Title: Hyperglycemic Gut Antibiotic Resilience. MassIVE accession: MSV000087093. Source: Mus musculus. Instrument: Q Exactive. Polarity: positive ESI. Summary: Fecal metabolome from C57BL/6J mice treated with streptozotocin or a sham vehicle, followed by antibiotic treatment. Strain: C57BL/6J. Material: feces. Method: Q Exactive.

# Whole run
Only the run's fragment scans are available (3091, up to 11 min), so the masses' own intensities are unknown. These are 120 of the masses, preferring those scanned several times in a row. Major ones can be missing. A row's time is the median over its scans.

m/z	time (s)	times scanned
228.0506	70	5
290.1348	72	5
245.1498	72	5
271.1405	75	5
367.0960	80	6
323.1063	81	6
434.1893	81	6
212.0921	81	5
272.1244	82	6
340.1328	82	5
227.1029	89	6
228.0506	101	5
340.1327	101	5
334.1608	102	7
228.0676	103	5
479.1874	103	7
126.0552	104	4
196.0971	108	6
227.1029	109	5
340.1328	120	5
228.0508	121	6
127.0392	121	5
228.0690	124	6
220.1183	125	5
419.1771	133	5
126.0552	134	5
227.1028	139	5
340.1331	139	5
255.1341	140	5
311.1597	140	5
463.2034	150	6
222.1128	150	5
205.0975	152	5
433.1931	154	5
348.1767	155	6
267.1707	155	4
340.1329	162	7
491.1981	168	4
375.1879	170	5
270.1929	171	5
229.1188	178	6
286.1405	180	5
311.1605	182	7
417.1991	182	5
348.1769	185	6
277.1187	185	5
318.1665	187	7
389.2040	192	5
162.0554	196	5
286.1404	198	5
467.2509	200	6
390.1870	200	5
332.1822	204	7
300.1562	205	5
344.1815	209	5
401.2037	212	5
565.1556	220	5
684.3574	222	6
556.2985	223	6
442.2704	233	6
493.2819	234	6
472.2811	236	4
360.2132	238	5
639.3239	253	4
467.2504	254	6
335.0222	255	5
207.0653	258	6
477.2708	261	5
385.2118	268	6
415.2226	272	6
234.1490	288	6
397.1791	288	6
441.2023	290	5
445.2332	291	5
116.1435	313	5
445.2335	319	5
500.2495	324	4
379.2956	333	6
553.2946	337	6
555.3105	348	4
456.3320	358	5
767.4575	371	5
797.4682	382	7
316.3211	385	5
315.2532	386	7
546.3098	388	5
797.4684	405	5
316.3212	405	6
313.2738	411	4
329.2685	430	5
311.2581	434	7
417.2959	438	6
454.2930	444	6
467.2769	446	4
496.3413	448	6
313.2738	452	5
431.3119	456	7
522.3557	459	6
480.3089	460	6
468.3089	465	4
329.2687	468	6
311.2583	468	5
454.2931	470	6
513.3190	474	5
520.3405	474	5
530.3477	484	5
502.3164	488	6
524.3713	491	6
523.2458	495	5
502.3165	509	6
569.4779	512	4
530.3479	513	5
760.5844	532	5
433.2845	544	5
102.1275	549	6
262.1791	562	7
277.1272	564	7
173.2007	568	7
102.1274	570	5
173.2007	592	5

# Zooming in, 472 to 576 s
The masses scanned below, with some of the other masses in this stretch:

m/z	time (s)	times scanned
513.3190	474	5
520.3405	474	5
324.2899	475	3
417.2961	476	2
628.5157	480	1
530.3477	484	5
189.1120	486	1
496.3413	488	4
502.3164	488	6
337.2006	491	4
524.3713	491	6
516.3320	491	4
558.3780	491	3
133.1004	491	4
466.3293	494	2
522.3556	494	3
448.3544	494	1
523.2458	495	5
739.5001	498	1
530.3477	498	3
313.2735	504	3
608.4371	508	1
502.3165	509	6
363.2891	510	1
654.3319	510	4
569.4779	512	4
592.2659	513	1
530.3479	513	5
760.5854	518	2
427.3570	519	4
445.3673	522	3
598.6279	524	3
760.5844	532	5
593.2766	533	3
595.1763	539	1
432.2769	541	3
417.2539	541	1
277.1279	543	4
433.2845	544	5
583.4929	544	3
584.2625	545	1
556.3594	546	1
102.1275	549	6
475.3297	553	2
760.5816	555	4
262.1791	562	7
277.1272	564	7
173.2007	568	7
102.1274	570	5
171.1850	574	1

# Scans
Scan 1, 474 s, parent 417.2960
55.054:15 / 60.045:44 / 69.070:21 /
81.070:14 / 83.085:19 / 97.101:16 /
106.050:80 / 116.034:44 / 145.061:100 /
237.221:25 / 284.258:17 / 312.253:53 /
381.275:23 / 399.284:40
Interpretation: Likely formula C21H40N2O6 ([M+H]+, ion C21H41N2O6+). Estimated probability 0.97.
Annotated peaks: 55.054 C4H7+; 60.045 C2H6NO+; 69.070 C5H9+; 81.070 C6H9+; 83.085 C6H11+; 97.101 C7H13+; 106.050 C3H8NO3+; 116.034 C4H6NO3+; 145.061 C5H9N2O3+; 237.221 C16H29O+; 284.258 C17H34NO2+; 312.253 C18H34NO3+; 381.275 C21H37N2O4+ (loss of 2 H2O); 399.284 C21H39N2O5+ (loss of H2O)
Possible structures for C21H40N2O6 [M+H]+ (probability): CCCCCCCCCCCCCC(O)CC(=O)NCC(=O)NC(CO)C(=O)O (in silico), p=0.15; CC(C)CCCCCCCCCCC(O)CC(=O)NCC(=O)NC(CO)C(=O)O (in silico), p=0.06; not listed, p=0.79

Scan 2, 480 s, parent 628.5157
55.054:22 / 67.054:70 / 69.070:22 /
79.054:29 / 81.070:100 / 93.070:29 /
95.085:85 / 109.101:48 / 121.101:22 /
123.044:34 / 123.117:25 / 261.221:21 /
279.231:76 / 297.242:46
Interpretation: Likely formula C36H66O7 ([M+NH4]+, ion C36H70NO7+). Estimated probability 0.93.
Annotated peaks: 55.054 C4H7+; 67.054 C5H7+; 69.070 C5H9+; 79.054 C6H7+; 81.070 C6H9+; 93.070 C7H9+; 95.085 C7H11+; 109.101 C8H13+; 121.101 C9H13+; 123.044 C7H7O2+; 123.117 C9H15+; 261.221 C18H29O+; 279.231 C18H31O2+; 297.242 C18H33O3+

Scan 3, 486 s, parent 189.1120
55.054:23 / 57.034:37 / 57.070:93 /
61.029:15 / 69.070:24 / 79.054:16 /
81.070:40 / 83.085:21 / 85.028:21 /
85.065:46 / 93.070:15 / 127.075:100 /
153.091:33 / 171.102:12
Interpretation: Composition C9H17O4+; not identified further. Possibly formed in the source. Estimated probability 0.99.
Annotated peaks: 55.054 C4H7+; 57.034 C3H5O+; 57.070 C4H9+; 61.029 C2H5O2+; 69.070 C5H9+; 79.054 C6H7+; 81.070 C6H9+; 83.085 C6H11+; 85.028 C4H5O2+; 85.065 C5H9O+; 93.070 C7H9+; 127.075 C7H11O2+ (loss of C2H6O2); 153.091 C9H13O2+ (loss of 2 H2O); 171.102 C9H15O3+ (loss of H2O)

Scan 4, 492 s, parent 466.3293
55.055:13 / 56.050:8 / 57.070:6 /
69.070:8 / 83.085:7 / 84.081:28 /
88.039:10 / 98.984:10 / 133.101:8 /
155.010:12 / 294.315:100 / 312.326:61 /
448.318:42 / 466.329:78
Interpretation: Likely formula C23H48NO6P ([M+H]+, ion C23H49NO6P+). Estimated probability 0.96. Likely class: Glycerophospholipids.
Annotated peaks: 55.055 C4H7+; 56.050 C3H6N+; 57.070 C4H9+; 69.070 C5H9+; 83.085 C6H11+; 84.081 C5H10N+; 88.039 C3H6NO2+; 98.984 H4O4P+; 133.101 C10H13+; 155.010 C3H8O5P+; 294.315 C20H40N+; 312.326 C20H42NO+; 448.318 C23H47NO5P+ (loss of H2O); 466.329 C23H49NO6P+ precursor

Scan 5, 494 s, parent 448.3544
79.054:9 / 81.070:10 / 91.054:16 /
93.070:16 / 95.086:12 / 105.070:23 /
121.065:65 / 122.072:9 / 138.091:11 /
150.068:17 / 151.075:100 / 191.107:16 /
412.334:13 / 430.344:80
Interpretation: Best formula C26H45N3O3 as [M+H]+; not identified further.
Annotated peaks: 79.054 C6H7+; 81.070 C6H9+; 91.054 C7H7+; 93.070 C7H9+; 95.086 C7H11+; 105.070 C8H9+; 121.065 C8H9O+; 138.091 C8H12NO+; 150.068 C9H10O2+•; 151.075 C9H11O2+; 191.107 C12H15O2+; 412.334 C26H42N3O+ (loss of 2 H2O); 430.344 C26H44N3O2+ (loss of H2O)

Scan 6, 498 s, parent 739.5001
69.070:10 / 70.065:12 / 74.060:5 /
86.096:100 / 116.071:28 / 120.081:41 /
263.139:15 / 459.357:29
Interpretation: Likely formula C42H66N4O7 ([M+H]+, ion C42H67N4O7+). Estimated probability 0.92.
Annotated peaks: 69.070 C5H9+; 70.065 C4H8N+; 74.060 C3H8NO+; 86.096 C5H12N+; 116.071 C5H10NO2+; 120.081 C8H10N+; 263.139 C14H19N2O3+; 459.357 C28H47N2O3+
Possible structures for C42H66N4O7 [M+H]+ (probability): CCCCCC=CCC=CCCCCCCCC(=O)NC(C(=O)NC(C(=O)NC(Cc1ccccc1)C(=O)N1CCCC1C(=O)O)C(C)CC)C(C)O (in silico), p=0.18; not listed, p=0.82

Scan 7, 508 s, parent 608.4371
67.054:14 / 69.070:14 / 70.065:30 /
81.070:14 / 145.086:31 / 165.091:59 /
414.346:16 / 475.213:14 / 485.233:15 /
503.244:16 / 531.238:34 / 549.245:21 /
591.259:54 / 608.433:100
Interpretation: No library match. Formula: undetermined. By mass alone: 145.086 C7H13O3+, 81.070 C6H9+, 70.065 C4H8N+, 69.070 C5H9+, 67.054 C5H7+.

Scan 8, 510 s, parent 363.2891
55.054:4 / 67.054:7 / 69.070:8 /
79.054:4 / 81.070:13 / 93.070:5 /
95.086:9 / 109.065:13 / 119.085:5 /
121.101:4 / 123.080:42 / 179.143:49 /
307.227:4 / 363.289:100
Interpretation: Composition C23H39O3+; not identified further. Estimated probability 1.00.
Annotated peaks: 55.054 C4H7+; 67.054 C5H7+; 69.070 C5H9+; 79.054 C6H7+; 81.070 C6H9+; 93.070 C7H9+; 95.086 C7H11+; 109.065 C7H9O+; 119.085 C9H11+; 121.101 C9H13+; 123.080 C8H11O+; 179.143 C12H19O+; 307.227 C19H31O3+ (loss of C4H8); 363.289 C23H39O3+ precursor

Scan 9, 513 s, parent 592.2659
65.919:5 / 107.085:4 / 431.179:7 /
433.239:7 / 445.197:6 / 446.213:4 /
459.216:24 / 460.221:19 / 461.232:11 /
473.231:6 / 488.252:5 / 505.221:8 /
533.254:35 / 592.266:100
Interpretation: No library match. Ranked ion formulas (unconfirmed): C32H38N3O8+, score 0.10. Neutral losses: C5H8O4 to 460.221. By mass alone: 107.085 C8H11+.

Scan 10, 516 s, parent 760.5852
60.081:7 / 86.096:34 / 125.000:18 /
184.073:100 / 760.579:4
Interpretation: Lipid: PC 34:1 (C42H82NO8P, [M+H]+).
Annotated peaks: 60.081 C3H10N+; 86.096 C5H12N+; 125.000 C2H6O4P+; 184.073 C5H15NO4P+; 760.579 C42H83NO8P+ precursor

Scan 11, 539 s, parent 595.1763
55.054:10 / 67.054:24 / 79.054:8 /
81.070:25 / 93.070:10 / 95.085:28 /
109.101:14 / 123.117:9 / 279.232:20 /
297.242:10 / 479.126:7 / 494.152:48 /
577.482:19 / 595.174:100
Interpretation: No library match. Formula: undetermined. By mass alone: 123.117 C9H15+, 109.101 C8H13+, 95.085 C7H11+, 93.070 C7H9+, 81.070 C6H9+, 79.054 C6H7+, 67.054 C5H7+, 55.054 C4H7+.

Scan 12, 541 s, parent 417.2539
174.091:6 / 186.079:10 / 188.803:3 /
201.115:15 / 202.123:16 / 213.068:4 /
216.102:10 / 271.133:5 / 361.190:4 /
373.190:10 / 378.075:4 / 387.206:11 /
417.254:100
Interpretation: The ion is best explained as C27H33N2O2+.
Annotated peaks: 174.091 C11H12NO+; 186.079 C11H10N2O+•; 201.115 C13H15NO+•; 202.123 C13H16NO+; 216.102 C13H14NO2+; 361.190 C23H25N2O2+ (loss of C4H8); 373.190 C24H25N2O2+ (loss of C3H8); 387.206 C25H27N2O2+ (loss of C2H6); 417.254 C27H33N2O2+ precursor

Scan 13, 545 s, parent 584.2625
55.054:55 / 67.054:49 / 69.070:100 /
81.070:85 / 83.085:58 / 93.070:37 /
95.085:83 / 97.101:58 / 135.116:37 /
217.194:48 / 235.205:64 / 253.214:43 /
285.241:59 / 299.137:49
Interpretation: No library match. Formula: undetermined. By mass alone: 135.116 C10H15+, 97.101 C7H13+, 95.085 C7H11+, 93.070 C7H9+, 83.085 C6H11+, 81.070 C6H9+, 69.070 C5H9+, 67.054 C5H7+, 55.054 C4H7+.

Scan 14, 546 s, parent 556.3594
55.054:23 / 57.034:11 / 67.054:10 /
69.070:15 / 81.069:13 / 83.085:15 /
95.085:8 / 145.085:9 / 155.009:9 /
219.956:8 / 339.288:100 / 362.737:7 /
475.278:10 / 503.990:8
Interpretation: Likely the lipid LPG 20:1 (C26H51O9P, [M+NH4]+). Estimated probability 0.75.
Annotated peaks: 55.054 C4H7+; 57.034 C3H5O+; 67.054 C5H7+; 69.070 C5H9+; 81.069 C6H9+; 83.085 C6H11+; 95.085 C7H11+; 145.085 C7H13O3+; 339.288 C21H39O3+

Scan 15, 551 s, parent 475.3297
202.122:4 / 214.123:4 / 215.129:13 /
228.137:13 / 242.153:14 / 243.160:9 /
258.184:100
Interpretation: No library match. Ranked ion formulas (unconfirmed): C24H48N2O5P+, score 0.10.

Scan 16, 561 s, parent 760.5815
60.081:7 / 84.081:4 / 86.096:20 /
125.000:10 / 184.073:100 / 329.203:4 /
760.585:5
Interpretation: [M+H]+ of PC 34:1, C42H82NO8P (rule-based lipid annotation). Sum composition; the individual chains are not resolved.
Annotated peaks: 60.081 C3H10N+; 84.081 C5H10N+; 86.096 C5H12N+; 125.000 C2H6O4P+; 184.073 C5H15NO4P+; 760.585 C42H83NO8P+ precursor

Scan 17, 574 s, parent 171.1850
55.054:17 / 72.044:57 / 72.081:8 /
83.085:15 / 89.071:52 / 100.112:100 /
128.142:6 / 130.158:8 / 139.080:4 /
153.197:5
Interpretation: Likely formula C10H22N2 ([M+H]+, ion C10H23N2+). Estimated probability 0.86.
Annotated peaks: 55.054 C4H7+; 72.081 C4H10N+ (loss of C6H13N); 83.085 C6H11+ (loss of C4H12N2); 100.112 C6H14N+ (loss of C4H9N); 130.158 C8H20N+ (loss of C2H3N)

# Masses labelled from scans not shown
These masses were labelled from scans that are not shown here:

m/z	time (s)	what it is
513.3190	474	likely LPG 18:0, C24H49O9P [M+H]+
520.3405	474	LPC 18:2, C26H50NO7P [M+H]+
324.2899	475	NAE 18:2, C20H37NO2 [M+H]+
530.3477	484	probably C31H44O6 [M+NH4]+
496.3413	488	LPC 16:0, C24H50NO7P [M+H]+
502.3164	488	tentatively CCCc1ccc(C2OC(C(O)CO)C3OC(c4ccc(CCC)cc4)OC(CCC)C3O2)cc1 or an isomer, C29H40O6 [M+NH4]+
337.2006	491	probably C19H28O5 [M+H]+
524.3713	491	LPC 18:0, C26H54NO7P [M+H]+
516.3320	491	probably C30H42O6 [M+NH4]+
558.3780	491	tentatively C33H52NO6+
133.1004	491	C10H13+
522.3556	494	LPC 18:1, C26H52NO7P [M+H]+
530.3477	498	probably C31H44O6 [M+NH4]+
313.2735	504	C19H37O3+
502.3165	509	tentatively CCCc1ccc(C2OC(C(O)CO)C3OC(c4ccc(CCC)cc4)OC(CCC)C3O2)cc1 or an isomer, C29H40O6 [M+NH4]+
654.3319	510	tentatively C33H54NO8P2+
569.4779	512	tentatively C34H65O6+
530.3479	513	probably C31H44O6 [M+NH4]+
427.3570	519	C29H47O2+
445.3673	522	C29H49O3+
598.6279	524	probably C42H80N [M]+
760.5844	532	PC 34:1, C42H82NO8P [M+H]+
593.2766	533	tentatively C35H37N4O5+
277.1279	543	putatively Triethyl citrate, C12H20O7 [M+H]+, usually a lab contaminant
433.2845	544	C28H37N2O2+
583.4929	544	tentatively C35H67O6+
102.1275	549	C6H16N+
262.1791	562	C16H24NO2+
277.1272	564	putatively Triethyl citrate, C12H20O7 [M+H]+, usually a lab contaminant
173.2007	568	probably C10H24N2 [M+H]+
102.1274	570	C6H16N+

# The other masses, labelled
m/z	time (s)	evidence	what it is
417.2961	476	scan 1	probably C21H40N2O6 [M+H]+
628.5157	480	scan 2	probably C36H66O7 [M+NH4]+
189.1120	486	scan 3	C9H17O4+
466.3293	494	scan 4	probably C23H48NO6P [M+H]+
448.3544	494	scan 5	probably C26H45N3O3 [M+H]+
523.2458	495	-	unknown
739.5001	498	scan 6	probably C42H66N4O7 [M+H]+
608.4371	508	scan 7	unknown
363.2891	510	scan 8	C23H39O3+
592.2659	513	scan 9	unknown
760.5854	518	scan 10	PC 34:1, C42H82NO8P [M+H]+
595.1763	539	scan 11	unknown
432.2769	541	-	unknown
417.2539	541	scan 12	C27H33N2O2+
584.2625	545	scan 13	unknown
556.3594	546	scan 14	likely LPG 20:1, C26H51O9P [M+NH4]+
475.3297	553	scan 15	unknown
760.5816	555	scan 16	PC 34:1, C42H82NO8P [M+H]+
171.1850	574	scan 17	probably C10H22N2 [M+H]+